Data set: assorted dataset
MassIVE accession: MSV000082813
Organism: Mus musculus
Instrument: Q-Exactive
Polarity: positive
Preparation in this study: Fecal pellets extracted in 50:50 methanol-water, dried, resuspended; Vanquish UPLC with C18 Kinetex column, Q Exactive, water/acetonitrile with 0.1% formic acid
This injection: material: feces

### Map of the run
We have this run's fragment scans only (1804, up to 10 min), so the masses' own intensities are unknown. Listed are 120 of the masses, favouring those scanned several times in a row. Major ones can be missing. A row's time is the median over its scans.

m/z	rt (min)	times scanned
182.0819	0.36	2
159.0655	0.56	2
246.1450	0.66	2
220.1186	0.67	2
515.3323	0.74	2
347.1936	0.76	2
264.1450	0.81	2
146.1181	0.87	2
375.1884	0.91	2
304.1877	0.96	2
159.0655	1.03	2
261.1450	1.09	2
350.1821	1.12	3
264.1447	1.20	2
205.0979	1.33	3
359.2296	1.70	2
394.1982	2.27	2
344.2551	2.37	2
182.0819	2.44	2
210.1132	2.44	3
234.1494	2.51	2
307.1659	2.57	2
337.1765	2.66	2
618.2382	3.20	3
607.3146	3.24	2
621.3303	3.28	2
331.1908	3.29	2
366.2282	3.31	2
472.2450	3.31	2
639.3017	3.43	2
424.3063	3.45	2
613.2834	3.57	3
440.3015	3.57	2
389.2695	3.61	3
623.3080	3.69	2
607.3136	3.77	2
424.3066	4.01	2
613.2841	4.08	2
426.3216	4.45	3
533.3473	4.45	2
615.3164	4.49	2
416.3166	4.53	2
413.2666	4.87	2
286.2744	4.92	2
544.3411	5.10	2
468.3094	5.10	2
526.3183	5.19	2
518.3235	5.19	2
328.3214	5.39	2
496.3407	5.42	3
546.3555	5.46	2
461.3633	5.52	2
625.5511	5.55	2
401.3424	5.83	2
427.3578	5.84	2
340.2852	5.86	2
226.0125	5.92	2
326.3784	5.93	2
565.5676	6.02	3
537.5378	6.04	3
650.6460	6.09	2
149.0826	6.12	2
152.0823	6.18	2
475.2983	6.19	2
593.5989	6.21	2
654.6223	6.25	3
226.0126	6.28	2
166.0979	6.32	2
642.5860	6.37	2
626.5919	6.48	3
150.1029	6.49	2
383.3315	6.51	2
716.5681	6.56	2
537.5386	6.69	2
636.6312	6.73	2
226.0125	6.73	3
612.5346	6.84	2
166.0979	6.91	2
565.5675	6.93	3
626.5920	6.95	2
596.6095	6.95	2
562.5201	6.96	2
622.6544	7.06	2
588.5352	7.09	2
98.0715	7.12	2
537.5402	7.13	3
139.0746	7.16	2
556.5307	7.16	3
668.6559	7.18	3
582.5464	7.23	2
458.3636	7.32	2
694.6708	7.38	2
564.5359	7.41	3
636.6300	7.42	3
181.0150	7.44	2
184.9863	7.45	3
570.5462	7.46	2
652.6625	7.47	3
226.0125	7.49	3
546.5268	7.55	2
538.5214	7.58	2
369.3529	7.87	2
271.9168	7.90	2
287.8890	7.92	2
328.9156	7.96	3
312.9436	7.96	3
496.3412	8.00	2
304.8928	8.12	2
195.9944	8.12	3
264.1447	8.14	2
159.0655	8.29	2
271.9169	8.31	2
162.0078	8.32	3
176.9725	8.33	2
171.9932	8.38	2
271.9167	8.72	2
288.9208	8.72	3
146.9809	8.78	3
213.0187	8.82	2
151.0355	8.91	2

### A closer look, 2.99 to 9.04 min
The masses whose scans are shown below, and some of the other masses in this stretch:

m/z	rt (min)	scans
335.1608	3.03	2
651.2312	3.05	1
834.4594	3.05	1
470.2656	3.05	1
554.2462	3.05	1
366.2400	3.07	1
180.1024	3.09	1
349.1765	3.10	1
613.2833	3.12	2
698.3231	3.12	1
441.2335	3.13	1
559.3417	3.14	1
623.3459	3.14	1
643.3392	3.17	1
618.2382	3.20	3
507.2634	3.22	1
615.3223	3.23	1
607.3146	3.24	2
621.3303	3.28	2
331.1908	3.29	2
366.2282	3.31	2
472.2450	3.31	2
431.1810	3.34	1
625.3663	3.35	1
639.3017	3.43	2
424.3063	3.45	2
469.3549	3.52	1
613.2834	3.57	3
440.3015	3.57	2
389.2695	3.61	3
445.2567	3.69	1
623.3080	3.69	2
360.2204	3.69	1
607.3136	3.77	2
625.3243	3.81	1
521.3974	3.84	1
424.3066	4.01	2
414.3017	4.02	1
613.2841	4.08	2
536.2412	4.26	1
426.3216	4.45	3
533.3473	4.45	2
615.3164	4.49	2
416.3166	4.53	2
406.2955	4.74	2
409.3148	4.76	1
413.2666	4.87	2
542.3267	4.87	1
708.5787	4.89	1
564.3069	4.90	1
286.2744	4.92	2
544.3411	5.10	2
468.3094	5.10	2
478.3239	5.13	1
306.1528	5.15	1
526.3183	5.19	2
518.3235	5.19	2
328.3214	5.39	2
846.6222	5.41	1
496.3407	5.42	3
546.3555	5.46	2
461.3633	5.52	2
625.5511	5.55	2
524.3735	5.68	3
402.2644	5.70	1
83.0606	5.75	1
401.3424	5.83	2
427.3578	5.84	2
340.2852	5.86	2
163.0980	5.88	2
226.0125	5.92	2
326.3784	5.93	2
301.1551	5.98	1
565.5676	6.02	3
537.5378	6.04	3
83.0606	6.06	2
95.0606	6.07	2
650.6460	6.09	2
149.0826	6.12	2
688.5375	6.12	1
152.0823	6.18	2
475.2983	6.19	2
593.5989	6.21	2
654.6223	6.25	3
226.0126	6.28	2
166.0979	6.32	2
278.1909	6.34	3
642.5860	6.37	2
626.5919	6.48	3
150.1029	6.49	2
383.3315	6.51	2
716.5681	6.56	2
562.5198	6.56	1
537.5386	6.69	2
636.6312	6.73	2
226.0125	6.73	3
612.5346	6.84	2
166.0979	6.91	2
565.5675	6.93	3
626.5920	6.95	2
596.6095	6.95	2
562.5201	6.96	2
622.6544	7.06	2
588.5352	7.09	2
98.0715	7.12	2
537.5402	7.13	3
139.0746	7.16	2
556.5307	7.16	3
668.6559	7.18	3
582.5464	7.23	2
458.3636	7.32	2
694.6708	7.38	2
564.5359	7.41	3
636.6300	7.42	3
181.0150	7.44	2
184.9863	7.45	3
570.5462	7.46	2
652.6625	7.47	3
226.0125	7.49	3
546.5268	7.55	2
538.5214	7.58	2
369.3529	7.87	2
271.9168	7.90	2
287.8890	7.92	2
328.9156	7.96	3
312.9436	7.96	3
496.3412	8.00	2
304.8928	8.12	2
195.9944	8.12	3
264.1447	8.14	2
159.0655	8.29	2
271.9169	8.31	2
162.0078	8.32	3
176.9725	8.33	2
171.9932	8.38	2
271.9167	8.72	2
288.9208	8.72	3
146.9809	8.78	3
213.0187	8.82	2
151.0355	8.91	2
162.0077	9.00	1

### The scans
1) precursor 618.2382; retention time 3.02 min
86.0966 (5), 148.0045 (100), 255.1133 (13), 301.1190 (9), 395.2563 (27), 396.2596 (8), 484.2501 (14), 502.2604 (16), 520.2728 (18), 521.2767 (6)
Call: [M+Na]+ of C26H45NO10S2; a weak lead is 3-Sulfocholyltaurine, CC(CCC(=O)NCCS(=O)(=O)O)C1CCC2C3C(O)CC4CC(OS(=O)(=O)O)CCC4(C)C3CC(O)C12C or something close to it. Likely class: Steroids and steroid derivatives.
Peak assignments:
  520.2728: C26H43NNaO6S+
  484.2501: C25H40O7S+•
  148.0045: C2H7NNaO3S+
  86.0966: C5H12N+
Ranked candidates for C26H45NO10S2 [M+Na]+:
  3-Sulfocholyltaurine, CC(CCC(=O)NCCS(=O)(=O)O)C1CCC2C3C(O)CC4CC(OS(=O)(=O)O)CCC4(C)C3CC(O)C12C (14%)
  CC(CCC(=O)NCCS(=O)(=O)O)C1CCC2C3C(OS(=O)(=O)O)CC4CC(O)CCC4(C)C3CC(O)C12C (9%)
  CC(CCC(=O)NCCS(=O)(=O)O)C1CCC2C3C(OS(=O)(=O)O)C(O)C4CC(O)CCC4(C)C3CCC12C (7%)
  not listed (70%)

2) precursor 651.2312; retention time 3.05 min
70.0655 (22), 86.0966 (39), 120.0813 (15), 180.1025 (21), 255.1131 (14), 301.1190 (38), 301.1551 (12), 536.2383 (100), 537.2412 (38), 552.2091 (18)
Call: Fragments with one fitting formula: 120.0813 C8H10N+, 86.0966 C5H12N+, 70.0655 C4H8N+. Commonly read as 120.0813 (phenylalanine immonium), 86.0966 (leucine or isoleucine immonium), 70.0655 (proline immonium), though other structures fit.

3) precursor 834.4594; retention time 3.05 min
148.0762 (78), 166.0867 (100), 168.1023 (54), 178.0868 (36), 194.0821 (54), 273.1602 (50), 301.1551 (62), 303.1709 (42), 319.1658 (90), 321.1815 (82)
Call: Unknown.

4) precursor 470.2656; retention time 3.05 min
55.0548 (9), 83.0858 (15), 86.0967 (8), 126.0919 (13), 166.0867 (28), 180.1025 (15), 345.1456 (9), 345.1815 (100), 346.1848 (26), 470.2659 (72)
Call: Candidate ion formulas, none certain: C26H36N3O5+, score 0.53. Under C26H36N3O5+: peaks explained: 345.1815 C19H25N2O4+, 345.1456 C18H21N2O5+, 180.1025 C10H14NO2+, 166.0867 C9H12NO2+, 126.0919 C7H12NO+, 86.0967 C5H12N+, 83.0858 C6H11+, 55.0548 C4H7+.

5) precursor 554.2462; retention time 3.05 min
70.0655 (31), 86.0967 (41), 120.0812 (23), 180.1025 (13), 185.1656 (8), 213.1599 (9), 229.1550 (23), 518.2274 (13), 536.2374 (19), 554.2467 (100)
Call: Neutral losses: H2O to 536.2374. Fragments with one fitting formula: 120.0812 C8H10N+, 86.0967 C5H12N+, 70.0655 C4H8N+. Commonly read as 120.0812 (phenylalanine immonium), 86.0967 (leucine or isoleucine immonium), 70.0655 (proline immonium), though other structures fit.

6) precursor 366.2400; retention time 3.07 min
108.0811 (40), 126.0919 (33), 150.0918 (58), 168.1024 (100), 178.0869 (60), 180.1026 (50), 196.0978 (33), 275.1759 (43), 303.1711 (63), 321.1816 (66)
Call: Neutral losses: C2H7N to 321.1816, C3H9NO2 to 275.1759. Fragments with one fitting formula: 150.0918 C9H12NO+, 126.0919 C7H12NO+, 108.0811 C7H10N+. Candidate ion formulas, none certain: C19H32N3O4+, score 0.32.

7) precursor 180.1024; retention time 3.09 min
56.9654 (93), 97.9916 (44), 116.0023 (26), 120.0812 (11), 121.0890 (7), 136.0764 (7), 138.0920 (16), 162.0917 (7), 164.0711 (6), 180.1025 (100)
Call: Ion formula probably C10H14NO2+. Possibly formed in the source. Much of the strong signal is not assigned to this ion.

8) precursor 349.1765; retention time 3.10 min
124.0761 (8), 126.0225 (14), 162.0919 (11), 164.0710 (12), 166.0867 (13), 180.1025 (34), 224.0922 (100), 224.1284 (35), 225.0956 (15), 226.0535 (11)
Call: Fragments with one fitting formula: 124.0761 C7H10NO+. Candidate ion formulas, none certain: C18H25N2O5+, score 0.20.

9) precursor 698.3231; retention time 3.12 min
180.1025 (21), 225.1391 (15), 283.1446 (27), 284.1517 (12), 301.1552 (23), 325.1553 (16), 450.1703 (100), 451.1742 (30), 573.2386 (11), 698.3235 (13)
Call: C35H48N5O8S+; most likely C35H47N5O8S as [M+H]+. No structure assigned.
Peak assignments:
  698.3235: precursor
  573.2386: C28H37N4O7S+
  450.1703: C21H28N3O6S+
  284.1517: C15H18N5O+
  180.1025: C10H14NO2+

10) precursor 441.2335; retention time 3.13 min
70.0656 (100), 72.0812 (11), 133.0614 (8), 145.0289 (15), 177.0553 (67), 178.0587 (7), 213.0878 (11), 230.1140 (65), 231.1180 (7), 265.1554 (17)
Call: C20H33N4O7+; most likely C20H32N4O7 as [M+H]+. No structure assigned.
Peak assignments:
  265.1554: C14H21N2O3+
  230.1140: C9H16N3O4+
  213.0878: C9H13N2O4+
  177.0553: C10H9O3+
  145.0289: C9H5O2+
  133.0614: C4H9N2O3+
  72.0812: C4H10N+
  70.0656: C4H8N+

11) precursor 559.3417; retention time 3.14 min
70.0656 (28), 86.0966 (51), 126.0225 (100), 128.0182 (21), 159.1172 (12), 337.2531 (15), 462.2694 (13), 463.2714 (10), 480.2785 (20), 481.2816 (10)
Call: Ion formula probably C28H51N2O7S+.
Peak assignments:
  480.2785: C26H42NO5S+
  462.2694: C26H40NO4S+
  337.2531: C16H37N2O3S+
  159.1172: C12H15+
  126.0225: C2H8NO3S+
  86.0966: C5H12N+
  70.0656: C4H8N+
Ranked candidates for C28H47NO7S [M+NH4]+:
  CC(CCC(=O)NCCS(=O)(=O)O)C1CCC2C3C(=O)CC4CC(OCCO)CCC4(C)C3CCC12C (in silico) (11%)
  not listed (89%)

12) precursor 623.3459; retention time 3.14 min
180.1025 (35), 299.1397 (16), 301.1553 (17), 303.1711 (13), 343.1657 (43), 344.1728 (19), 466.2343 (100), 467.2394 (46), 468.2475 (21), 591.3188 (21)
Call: Ion formula probably C34H47N4O7+.
Peak assignments:
  591.3188: C33H43N4O6+
  466.2343: C26H32N3O5+
  344.1728: C16H26NO7+
  343.1657: C19H23N2O4+
  303.1711: C17H23N2O3+
  301.1553: C17H21N2O3+
  299.1397: C17H19N2O3+
  180.1025: C10H14NO2+

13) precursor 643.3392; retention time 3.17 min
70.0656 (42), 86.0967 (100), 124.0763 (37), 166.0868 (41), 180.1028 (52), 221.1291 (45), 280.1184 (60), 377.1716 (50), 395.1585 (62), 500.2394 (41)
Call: Ion formula probably C27H47N8O10+. The call may need more than this one scan.
Peak assignments:
  377.1716: C19H25N2O6+
  280.1184: C14H18NO5+
  221.1291: C12H17N2O2+
  180.1028: C10H14NO2+
  166.0868: C9H12NO2+
  124.0763: C7H10NO+
  86.0967: C5H12N+
  70.0656: C4H8N+

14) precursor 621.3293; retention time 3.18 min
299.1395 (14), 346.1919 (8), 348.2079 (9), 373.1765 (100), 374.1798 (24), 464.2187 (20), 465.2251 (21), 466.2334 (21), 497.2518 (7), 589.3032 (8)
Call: Ion formula probably C34H45N4O7+.
Peak assignments:
  589.3032: C33H41N4O6+
  466.2334: C26H32N3O5+
  464.2187: C26H30N3O5+
  373.1765: C20H25N2O5+
  348.2079: C22H26N3O+
  346.1919: C22H24N3O+
  299.1395: C17H19N2O3+

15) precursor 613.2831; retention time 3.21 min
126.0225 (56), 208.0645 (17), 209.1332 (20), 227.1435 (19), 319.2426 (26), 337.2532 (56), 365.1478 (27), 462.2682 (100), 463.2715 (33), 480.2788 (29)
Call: Appears at about the same time as scan 1, and together they fit one molecule, C26H45NO10S2, as [M+Na]+ there and [M+NH4]+ here. So this ion is probably C26H49N2O10S2+.
Peak assignments:
  227.1435: C16H19O+
  208.0645: C7H14NO4S+
  126.0225: C2H8NO3S+

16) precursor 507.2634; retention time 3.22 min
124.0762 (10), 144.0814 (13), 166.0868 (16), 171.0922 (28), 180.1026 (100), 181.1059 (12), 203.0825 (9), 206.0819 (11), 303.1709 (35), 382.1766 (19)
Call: Fragments with one fitting formula: 171.0922 C11H11N2+, 144.0814 C10H10N+, 124.0762 C7H10NO+.

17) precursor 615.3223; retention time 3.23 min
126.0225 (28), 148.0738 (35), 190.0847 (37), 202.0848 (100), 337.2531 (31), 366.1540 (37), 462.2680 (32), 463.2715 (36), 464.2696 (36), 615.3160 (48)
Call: Unassigned.

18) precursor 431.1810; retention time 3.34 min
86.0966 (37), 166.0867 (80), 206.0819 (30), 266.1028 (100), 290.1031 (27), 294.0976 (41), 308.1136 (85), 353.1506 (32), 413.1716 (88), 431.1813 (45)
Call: Neutral losses: H2O to 413.1716. Candidate ion formulas, none certain: C22H27N2O7+, score 0.73. The first would be C22H26N2O7 as [M+H]+. Under C22H27N2O7+: fragment formulas: 413.1716 C22H25N2O6+, 353.1506 C20H21N2O4+, 308.1136 C15H18NO6+, 294.0976 C14H16NO6+, 290.1031 C15H16NO5+, 266.1028 C13H16NO5+, 206.0819 C11H12NO3+, 166.0867 C9H12NO2+, 86.0966 C5H12N+.

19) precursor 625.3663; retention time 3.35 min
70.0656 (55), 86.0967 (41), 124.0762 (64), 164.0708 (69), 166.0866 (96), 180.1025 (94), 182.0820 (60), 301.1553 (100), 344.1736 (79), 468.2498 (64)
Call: Fragments with one fitting formula: 124.0762 C7H10NO+, 86.0967 C5H12N+, 70.0656 C4H8N+. Commonly read as 86.0967 (leucine or isoleucine immonium), 70.0656 (proline immonium), though other structures fit.

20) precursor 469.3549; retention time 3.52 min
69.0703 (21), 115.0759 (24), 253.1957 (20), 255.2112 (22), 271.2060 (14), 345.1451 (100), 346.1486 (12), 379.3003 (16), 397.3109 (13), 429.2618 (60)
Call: Fragments with one fitting formula: 115.0759 C6H11O2+, 69.0703 C5H9+.

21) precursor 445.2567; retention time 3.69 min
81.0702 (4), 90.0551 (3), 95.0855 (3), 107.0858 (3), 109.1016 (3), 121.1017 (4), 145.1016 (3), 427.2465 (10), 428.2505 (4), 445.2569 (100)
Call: Neutral losses: H2O to 427.2465. Fragments with one fitting formula: 145.1016 C11H13+, 121.1017 C9H13+, 109.1016 C8H13+, 107.0858 C8H11+, 95.0855 C7H11+, 90.0551 C3H8NO2+, 81.0702 C6H9+.

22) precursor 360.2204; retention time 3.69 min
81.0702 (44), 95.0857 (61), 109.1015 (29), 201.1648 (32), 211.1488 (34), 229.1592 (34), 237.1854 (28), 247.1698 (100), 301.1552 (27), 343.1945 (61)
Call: Ion formula probably C18H34NO4S+.
Peak assignments:
  343.1945: C18H31O4S+
  247.1698: C16H23O2+
  237.1854: C15H25O2+
  229.1592: C16H21O+
  211.1488: C16H19+
  201.1648: C15H21+
  109.1015: C8H13+
  95.0857: C7H11+
  81.0702: C6H9+

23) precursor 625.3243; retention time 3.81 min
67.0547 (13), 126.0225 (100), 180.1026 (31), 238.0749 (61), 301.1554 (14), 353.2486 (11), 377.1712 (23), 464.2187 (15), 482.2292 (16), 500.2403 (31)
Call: Ion formula probably C33H45N4O8+. This ion alone may not settle the call.
Peak assignments:
  500.2403: C26H34N3O7+
  482.2292: C26H32N3O6+
  464.2187: C26H30N3O5+
  377.1712: C19H25N2O6+
  353.2486: C24H33O2+
  301.1554: C17H21N2O3+
  238.0749: C14H10N2O2+•
  180.1026: C10H14NO2+
  67.0547: C5H7+

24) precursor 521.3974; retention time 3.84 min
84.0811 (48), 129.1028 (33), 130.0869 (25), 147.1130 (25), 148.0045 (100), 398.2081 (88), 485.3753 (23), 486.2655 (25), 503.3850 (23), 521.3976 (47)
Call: Ion formula probably C30H53N2O5+.
Peak assignments:
  521.3976: precursor
  503.3850: C30H51N2O4+
  485.3753: C30H49N2O3+
  147.1130: C6H15N2O2+
  130.0869: C6H12NO2+
  129.1028: C6H13N2O+
  84.0811: C5H10N+

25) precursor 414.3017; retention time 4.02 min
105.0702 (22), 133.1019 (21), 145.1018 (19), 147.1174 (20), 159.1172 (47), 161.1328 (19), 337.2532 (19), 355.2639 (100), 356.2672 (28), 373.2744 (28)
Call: [M+H-2H2O]+ of C26H43NO5; a weak lead is Glycoursodeoxycholic acid, CC(CCC(=O)NCC(=O)O)C1CCC2C3C(O)CC4CC(O)CCC4(C)C3CCC12C or something close to it.
Peak assignments:
  373.2744: C24H37O3+
  355.2639: C24H35O2+
  337.2532: C24H33O+
  161.1328: C12H17+
  159.1172: C12H15+
  147.1174: C11H15+
  145.1018: C11H13+
  133.1019: C10H13+
  105.0702: C8H9+
Ranked candidates:
  Glycoursodeoxycholic acid, CC(CCC(=O)NCC(=O)O)C1CCC2C3C(O)CC4CC(O)CCC4(C)C3CCC12C as [M+H-2H2O]+ (20%)
  Glycohyodeoxycholic acid, CC(CCC(=O)NCC(=O)O)C1CCC2C3CC(O)C4CC(O)CCC4(C)C3CCC12C as [M+H-2H2O]+ (8%)
  CC(CCC(=O)O)C1CCC2C3C(O)CC4CC(OC(=O)CN)CCC4(C)C3CCC12C as [M+H-2H2O]+ (7%)
  CC(CCC(=O)NCC(=O)O)C1CCC2C3CC=C4CC(O)CCC4(C)C3CCC12C as [M+H-H2O]+ (4%)
  not listed (61%)

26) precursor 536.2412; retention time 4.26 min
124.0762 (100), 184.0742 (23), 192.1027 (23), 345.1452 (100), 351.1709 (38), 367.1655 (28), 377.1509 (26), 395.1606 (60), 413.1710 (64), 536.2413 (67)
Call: Fragments with one fitting formula: 124.0762 C7H10NO+.

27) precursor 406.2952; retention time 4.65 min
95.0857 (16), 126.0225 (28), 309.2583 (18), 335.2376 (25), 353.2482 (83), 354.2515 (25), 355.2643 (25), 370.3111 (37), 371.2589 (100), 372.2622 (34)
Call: [M+NH4]+ of C24H36O4; a weak lead is 3,12-Diketocholanic acid, CC(CCC(=O)O)C1CCC2C3CCC4CC(=O)CCC4(C)C3CC(=O)C12C or something close to it.
Peak assignments:
  371.2589: C24H35O3+
  353.2482: C24H33O2+
  335.2376: C24H31O+
  309.2583: C23H33+
  95.0857: C7H11+
Ranked candidates for C24H36O4 [M+NH4]+:
  3,12-Diketocholanic acid, CC(CCC(=O)O)C1CCC2C3CCC4CC(=O)CCC4(C)C3CC(=O)C12C (25%)
  3,6-Diketocholanic acid, CC(CCC(=O)O)C1CCC2C3CC(=O)C4CC(=O)CCC4(C)C3CCC12C (6%)
  not listed (69%)

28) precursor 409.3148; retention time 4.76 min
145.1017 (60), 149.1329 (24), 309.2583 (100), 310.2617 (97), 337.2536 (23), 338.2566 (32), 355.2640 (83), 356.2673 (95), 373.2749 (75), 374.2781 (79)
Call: [M+NH4]+ of C24H38O4; a weak lead is 7alpha-hydroxy-3-oxo-5beta-cholan-24-oate, CC(CCC(=O)O)C1CCC2C3C(O)CC4CC(=O)CCC4(C)C3CCC12C or something close to it. Likely class: Steroids and steroid derivatives. The selected precursor is its M+1 isotope peak.

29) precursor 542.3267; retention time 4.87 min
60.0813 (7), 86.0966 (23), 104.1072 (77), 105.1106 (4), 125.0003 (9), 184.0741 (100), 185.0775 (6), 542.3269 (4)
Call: [M+H]+ of LPC 20:5, C28H48NO7P (rule-based lipid annotation).
Peak assignments:
  542.3269: precursor
  184.0741: C5H15NO4P+
  125.0003: C2H6O4P+
  104.1072: C5H14NO+
  86.0966: C5H12N+
  60.0813: C3H10N+

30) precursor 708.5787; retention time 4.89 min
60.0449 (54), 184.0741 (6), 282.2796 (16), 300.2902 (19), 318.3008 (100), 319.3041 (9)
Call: Ion formula probably C42H78NO7+.
Peak assignments:
  318.3008: C18H40NO3+
  300.2902: C18H38NO2+
  282.2796: C18H36NO+
  60.0449: C2H6NO+
Ranked candidates for C42H77NO7 [M+H]+:
  CCCCCCCCCCCCCCC(O)C(O)C(CO)NC(=O)CCC(C)C1CCC2C3C(O)CC4CC(O)CCC4(C)C3CC(O)C12C (in silico) (11%)
  CCCCCCCCCCCCCCC(O)C(O)C(CO)NC(=O)CCC(C)C1CCC2C3C(O)C(O)C4CC(O)CCC4(C)C3CCC12C (in silico) (5%)
  not listed (84%)

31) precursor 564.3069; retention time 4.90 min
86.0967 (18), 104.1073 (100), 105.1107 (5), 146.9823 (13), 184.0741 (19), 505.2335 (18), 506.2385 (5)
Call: Comes out with scan 29, and the two masses fit one molecule, C28H48NO7P, as [M+H]+ there and [M+Na]+ here. A weak lead: LPC 20:5, C28H48NO7P, [M+Na]+.
Peak assignments:
  505.2335: C25H39NaO7P+
  146.9823: C2H5NaO4P+
  104.1073: C5H14NO+
  86.0967: C5H12N+

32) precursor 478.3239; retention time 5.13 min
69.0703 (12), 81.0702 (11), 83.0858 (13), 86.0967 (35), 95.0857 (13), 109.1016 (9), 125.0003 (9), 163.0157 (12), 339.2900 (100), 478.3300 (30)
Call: Fragments with one fitting formula: 109.1016 C8H13+, 95.0857 C7H11+, 86.0967 C5H12N+, 83.0858 C6H11+, 81.0702 C6H9+, 69.0703 C5H9+.

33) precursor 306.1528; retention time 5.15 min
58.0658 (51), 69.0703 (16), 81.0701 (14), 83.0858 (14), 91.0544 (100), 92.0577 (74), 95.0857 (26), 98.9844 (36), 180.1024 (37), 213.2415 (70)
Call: Fragments with one fitting formula: 95.0857 C7H11+, 91.0544 C7H7+, 83.0858 C6H11+, 81.0701 C6H9+, 69.0703 C5H9+, 58.0658 C3H8N+. Commonly read as 91.0544 (benzyl or tropylium), though other structures fit.

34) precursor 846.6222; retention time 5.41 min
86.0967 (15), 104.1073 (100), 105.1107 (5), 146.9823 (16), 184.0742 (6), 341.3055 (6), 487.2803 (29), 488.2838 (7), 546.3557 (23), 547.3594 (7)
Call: Fragments with one fitting formula: 104.1073 C5H14NO+, 86.0967 C5H12N+. Commonly read as 104.1073 (choline), though other structures fit.

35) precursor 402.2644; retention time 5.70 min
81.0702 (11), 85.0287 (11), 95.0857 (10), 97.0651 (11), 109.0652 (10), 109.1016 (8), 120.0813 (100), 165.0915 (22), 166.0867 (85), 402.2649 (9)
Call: C24H36NO4+; most likely C24H35NO4 as [M+H]+. No structure assigned. Likely class: Carboxylic acids and derivatives.
Peak assignments:
  402.2649: precursor
  166.0867: C9H12NO2+
  165.0915: C10H13O2+
  120.0813: C8H10N+
  109.1016: C8H13+
  109.0652: C7H9O+
  97.0651: C6H9O+
  95.0857: C7H11+
  85.0287: C4H5O2+
  81.0702: C6H9+

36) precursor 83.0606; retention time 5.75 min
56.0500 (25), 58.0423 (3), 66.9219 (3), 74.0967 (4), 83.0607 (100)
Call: C4H7N2+; most likely C4H6N2 as [M+H]+. No structure assigned. Likely class: Azoles.
Peak assignments:
  83.0607: precursor
  56.0500: C3H6N+
Ranked candidates for C4H6N2 [M+H]+:
  Fomepizole, Cc1cn[nH]c1 (22%)
  1-Methylimidazole, Cn1ccnc1 (11%)
  4-methylimidazole, Cc1cnc[nH]1 (4%)
  not listed (63%)

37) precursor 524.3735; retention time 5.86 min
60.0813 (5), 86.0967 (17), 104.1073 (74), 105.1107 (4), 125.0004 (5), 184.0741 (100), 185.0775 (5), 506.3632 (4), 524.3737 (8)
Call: Level 3: LPC 18:0 | C26H54NO7P | [M+H]+. Branching and the place of the chain on the backbone are not determined.
Peak assignments:
  524.3737: precursor
  506.3632: C26H53NO6P+
  184.0741: C5H15NO4P+
  125.0004: C2H6O4P+
  104.1073: C5H14NO+
  86.0967: C5H12N+
  60.0813: C3H10N+

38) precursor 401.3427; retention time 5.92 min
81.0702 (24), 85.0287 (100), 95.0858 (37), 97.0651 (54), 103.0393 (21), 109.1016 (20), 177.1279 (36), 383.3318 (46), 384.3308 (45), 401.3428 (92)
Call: Composition C27H45O2+; not identified further.
Peak assignments:
  401.3428: precursor
  383.3318: C27H43O+
  177.1279: C12H17O+
  109.1016: C8H13+
  97.0651: C6H9O+
  95.0858: C7H11+
  85.0287: C4H5O2+
  81.0702: C6H9+

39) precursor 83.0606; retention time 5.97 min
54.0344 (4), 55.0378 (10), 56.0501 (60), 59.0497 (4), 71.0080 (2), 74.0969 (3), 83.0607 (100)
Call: C4H7N2+; most likely C4H6N2 as [M+H]+. No structure assigned.
Peak assignments:
  83.0607: precursor
  56.0501: C3H6N+
  54.0344: C3H4N+
Ranked candidates for C4H6N2 [M+H]+:
  Fomepizole, Cc1cn[nH]c1 (43%)
  4-methylimidazole, Cc1cnc[nH]1 (7%)
  not listed (50%)

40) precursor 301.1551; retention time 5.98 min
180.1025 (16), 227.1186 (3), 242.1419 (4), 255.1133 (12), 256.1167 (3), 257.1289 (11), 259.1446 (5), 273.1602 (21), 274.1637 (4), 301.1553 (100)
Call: Composition C17H21N2O3+; not identified further. This scan alone may not settle the call.
Peak assignments:
  301.1553: precursor
  273.1602: C16H21N2O2+
  259.1446: C15H19N2O2+
  257.1289: C15H17N2O2+
  255.1133: C15H15N2O2+
  242.1419: C15H18N2O+•
  227.1186: C14H15N2O+
  180.1025: C10H14NO2+

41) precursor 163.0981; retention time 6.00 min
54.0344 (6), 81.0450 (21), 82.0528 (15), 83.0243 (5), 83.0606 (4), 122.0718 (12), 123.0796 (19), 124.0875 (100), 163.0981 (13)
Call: Composition C8H11N4+; not identified further.
Peak assignments:
  163.0981: precursor
  124.0875: C6H10N3+
  123.0796: C6H9N3+•
  122.0718: C6H8N3+
  81.0450: C4H5N2+
  54.0344: C3H4N+

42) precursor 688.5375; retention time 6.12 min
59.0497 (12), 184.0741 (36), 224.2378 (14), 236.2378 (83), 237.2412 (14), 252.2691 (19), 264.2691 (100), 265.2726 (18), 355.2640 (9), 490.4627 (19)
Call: Fragments with one fitting formula: 59.0497 C3H7O+.

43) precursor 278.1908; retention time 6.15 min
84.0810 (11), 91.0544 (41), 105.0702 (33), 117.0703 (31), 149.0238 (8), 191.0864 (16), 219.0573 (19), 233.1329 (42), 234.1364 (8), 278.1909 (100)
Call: Putatively Amitriptyline (C20H23N, [M+H]+): c1cccc2c1C(=CCCN(C)C)c1ccccc1CC2.
Peak assignments:
  278.1909: precursor
  233.1329: C18H17+
  191.0864: C15H11+
  117.0703: C9H9+
  105.0702: C8H9+
  91.0544: C7H7+ benzyl/tropylium
  84.0810: C5H10N+

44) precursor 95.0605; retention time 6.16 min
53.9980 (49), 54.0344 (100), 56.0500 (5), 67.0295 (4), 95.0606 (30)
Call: Composition C5H7N2+; not identified further.
Peak assignments:
  95.0606: precursor
  56.0500: C3H6N+
  54.0344: C3H4N+

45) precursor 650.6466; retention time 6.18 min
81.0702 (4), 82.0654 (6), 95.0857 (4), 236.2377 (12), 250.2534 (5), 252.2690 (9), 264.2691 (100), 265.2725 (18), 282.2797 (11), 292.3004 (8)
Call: The fragments point to ceramide: Cer 18:1;O2/24:0, C42H83NO3, [M+H]+. Double-bond positions are not determined.
Peak assignments:
  292.3004: C20H38N+
  282.2797: C18H36NO+
  264.2691: C18H34N+
  252.2690: C17H34N+
  250.2534: C17H32N+
  236.2377: C16H30N+
  82.0654: C5H8N+

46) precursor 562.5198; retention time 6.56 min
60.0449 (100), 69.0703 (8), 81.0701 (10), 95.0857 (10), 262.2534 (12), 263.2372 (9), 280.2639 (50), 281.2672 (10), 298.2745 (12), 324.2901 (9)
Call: A weak lead: Cer 36:2;O3, C36H69NO4, [M+H-H2O]+.
Peak assignments:
  324.2901: C20H38NO2+
  298.2745: C18H36NO2+
  280.2639: C18H34NO+
  263.2372: C18H31O+
  262.2534: C18H32N+
  95.0857: C7H11+
  81.0701: C6H9+
  69.0703: C5H9+
  60.0449: C2H6NO+

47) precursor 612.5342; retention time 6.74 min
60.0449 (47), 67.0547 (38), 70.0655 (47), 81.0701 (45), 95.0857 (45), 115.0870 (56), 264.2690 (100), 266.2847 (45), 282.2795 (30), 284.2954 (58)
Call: Fragments with one fitting formula: 115.0870 C5H11N2O+, 95.0857 C7H11+, 81.0701 C6H9+, 70.0655 C4H8N+, 67.0547 C5H7+, 60.0449 C2H6NO+. Commonly read as 70.0655 (proline immonium), though other structures fit. Candidate ion formulas, none certain: C35H70N3O5+, score 0.08.

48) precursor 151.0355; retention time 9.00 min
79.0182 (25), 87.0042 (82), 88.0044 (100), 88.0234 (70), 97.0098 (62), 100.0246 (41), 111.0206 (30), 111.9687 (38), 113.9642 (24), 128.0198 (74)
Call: Unknown.

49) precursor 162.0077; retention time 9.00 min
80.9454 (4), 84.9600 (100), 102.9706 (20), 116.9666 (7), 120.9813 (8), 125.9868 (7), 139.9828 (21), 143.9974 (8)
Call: Likely inorganic or metal-containing ion.

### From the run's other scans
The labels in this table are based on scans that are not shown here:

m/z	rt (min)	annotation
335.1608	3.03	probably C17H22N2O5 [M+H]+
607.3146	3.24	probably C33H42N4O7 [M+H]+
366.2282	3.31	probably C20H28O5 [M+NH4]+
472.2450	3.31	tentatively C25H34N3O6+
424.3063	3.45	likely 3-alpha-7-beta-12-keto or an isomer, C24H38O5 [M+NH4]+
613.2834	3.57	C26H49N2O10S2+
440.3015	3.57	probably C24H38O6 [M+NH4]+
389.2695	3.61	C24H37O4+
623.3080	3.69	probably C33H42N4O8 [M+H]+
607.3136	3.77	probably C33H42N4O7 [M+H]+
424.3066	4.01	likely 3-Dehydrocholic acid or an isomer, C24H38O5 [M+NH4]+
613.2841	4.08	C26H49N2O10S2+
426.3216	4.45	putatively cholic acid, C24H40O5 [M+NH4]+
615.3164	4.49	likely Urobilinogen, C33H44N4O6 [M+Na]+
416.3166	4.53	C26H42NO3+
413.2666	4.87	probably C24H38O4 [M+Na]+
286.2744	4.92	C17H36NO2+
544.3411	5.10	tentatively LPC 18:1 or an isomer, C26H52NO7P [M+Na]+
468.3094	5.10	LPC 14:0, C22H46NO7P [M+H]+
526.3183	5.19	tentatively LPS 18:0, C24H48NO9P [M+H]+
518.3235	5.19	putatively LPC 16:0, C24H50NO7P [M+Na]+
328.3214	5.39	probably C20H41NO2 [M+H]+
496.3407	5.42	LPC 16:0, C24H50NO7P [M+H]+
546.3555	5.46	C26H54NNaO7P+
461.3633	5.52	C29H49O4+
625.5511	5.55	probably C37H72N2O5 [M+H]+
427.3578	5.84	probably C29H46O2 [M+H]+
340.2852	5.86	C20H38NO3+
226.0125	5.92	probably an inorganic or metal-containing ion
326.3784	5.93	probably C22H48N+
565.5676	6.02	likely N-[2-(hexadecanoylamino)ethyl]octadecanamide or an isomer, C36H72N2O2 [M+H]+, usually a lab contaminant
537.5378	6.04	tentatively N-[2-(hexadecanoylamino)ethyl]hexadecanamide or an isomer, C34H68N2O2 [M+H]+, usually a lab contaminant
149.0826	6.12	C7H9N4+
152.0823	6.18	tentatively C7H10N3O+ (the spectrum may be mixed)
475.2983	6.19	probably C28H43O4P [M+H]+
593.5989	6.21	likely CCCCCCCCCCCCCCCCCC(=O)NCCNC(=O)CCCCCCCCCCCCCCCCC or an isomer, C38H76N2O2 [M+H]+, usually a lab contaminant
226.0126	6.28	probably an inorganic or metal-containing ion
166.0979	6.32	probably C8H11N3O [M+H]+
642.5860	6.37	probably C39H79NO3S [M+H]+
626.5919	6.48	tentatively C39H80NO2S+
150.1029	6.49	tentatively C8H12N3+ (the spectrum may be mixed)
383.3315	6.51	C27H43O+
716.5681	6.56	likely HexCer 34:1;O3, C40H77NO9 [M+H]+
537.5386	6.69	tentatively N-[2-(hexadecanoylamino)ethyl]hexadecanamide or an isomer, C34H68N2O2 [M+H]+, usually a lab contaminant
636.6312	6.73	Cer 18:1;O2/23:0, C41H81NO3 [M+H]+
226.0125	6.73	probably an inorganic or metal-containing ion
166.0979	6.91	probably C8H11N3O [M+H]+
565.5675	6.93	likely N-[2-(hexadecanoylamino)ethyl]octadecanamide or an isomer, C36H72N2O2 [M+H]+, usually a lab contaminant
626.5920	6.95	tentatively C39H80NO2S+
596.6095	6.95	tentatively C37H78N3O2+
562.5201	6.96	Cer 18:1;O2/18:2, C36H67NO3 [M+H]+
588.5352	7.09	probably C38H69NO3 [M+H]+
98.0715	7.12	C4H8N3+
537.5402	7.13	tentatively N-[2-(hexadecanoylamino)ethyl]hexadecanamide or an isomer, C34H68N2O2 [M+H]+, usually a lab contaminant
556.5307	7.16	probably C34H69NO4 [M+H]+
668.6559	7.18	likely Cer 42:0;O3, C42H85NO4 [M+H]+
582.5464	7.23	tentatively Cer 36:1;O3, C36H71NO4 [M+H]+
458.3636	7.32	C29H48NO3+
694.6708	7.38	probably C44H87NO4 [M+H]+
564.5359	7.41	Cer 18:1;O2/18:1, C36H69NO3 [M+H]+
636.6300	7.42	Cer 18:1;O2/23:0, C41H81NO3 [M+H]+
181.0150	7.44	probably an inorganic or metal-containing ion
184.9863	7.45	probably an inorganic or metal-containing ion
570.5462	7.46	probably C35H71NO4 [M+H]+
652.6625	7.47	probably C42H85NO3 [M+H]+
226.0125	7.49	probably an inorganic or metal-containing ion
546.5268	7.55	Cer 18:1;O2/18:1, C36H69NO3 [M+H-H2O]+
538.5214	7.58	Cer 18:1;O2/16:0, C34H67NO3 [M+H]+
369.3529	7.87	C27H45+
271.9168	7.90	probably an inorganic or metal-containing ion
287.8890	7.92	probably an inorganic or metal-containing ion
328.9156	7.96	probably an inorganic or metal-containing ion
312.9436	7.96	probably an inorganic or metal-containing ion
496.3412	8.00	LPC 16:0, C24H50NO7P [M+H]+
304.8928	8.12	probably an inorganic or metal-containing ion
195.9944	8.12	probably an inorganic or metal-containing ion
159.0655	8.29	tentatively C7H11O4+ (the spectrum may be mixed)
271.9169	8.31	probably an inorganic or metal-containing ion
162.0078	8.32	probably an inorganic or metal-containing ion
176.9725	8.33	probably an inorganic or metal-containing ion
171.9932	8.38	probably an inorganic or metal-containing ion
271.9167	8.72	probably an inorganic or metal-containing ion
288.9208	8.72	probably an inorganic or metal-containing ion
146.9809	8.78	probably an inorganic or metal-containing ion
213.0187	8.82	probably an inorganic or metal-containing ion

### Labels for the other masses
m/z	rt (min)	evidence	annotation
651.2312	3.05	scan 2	unknown
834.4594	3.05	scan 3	unknown
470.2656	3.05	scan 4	unknown
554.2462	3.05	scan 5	unknown
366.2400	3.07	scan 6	unknown
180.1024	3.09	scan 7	tentatively C10H14NO2+ (the spectrum may be mixed)
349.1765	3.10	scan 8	unknown
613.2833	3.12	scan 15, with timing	probably [M+NH4]+ of the molecule that gives 618.2382 (tentatively 3-Sulfocholyltaurine or an isomer)
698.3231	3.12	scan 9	probably C35H47N5O8S [M+H]+
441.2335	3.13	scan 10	probably C20H32N4O7 [M+H]+
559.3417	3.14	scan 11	tentatively C28H51N2O7S+
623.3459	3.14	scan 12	tentatively C34H47N4O7+
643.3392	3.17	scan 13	tentatively C27H47N8O10+
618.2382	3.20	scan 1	tentatively 3-Sulfocholyltaurine or an isomer, C26H45NO10S2 [M+Na]+
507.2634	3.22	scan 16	unknown
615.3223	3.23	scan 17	unknown
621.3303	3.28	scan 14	tentatively C34H45N4O7+
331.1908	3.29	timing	probably [M+H-H2O]+ of the molecule that gives 366.2282 (C20H28O5)
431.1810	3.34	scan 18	unknown
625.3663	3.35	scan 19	unknown
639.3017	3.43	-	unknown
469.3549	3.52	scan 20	unknown
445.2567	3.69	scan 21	unknown
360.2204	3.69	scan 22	tentatively C18H34NO4S+
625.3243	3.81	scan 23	tentatively C33H45N4O8+
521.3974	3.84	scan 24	tentatively C30H53N2O5+
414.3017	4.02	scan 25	tentatively Glycoursodeoxycholic acid or an isomer, C26H43NO5 [M+H-2H2O]+
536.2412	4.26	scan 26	unknown
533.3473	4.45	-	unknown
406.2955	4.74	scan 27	tentatively 3,12-Diketocholanic acid or an isomer, C24H36O4 [M+NH4]+
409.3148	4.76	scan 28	perhaps an isotope peak of C24H42NO4+
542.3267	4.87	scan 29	LPC 20:5, C28H48NO7P [M+H]+
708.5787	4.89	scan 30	tentatively C42H78NO7+
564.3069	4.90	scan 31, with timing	probably [M+Na]+ of the molecule that gives 542.3267 (LPC 20:5)
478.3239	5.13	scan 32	unknown
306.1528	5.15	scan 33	unknown
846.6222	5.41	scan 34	unknown
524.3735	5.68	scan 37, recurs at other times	LPC 18:0, C26H54NO7P [M+H]+ (perhaps background, or a peak's tail)
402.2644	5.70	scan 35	probably C24H35NO4 [M+H]+
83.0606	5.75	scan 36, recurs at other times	probably C4H6N2 [M+H]+ (perhaps background, or a peak's tail)
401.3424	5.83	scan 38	C27H45O2+
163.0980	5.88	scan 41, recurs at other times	C8H11N4+ (perhaps background, or a peak's tail)
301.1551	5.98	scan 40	probably C17H21N2O3+
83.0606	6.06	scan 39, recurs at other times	probably C4H6N2 [M+H]+ (perhaps background, or a peak's tail)
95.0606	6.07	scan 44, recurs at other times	C5H7N2+ (perhaps background, or a peak's tail)
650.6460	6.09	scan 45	Cer 18:1;O2/24:0, C42H83NO3 [M+H]+
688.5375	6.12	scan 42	unknown
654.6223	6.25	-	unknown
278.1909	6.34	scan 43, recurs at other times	putatively Amitriptyline, C20H23N [M+H]+ (perhaps background, or a peak's tail)
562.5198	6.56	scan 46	tentatively Cer 36:2;O3, C36H69NO4 [M+H-H2O]+
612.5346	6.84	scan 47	unknown
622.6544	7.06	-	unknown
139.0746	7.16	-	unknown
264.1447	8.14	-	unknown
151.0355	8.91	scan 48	unknown
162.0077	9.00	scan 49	probably an inorganic or metal-containing ion

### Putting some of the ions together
- At 3.20 min, 2 masses probably come from one molecule, tentatively 3-Sulfocholyltaurine or an isomer (C26H45NO10S2): 618.2382 [M+Na]+ and 613.2833 [M+NH4]+.
- At 3.31 min, 2 masses probably come from one molecule, C20H28O5: 366.2282 [M+NH4]+ and 331.1908 [M+H-H2O]+.
- At 4.87 min, 2 masses probably come from one molecule, LPC 20:5 (C28H48NO7P): 542.3267 [M+H]+ and 564.3069 [M+Na]+.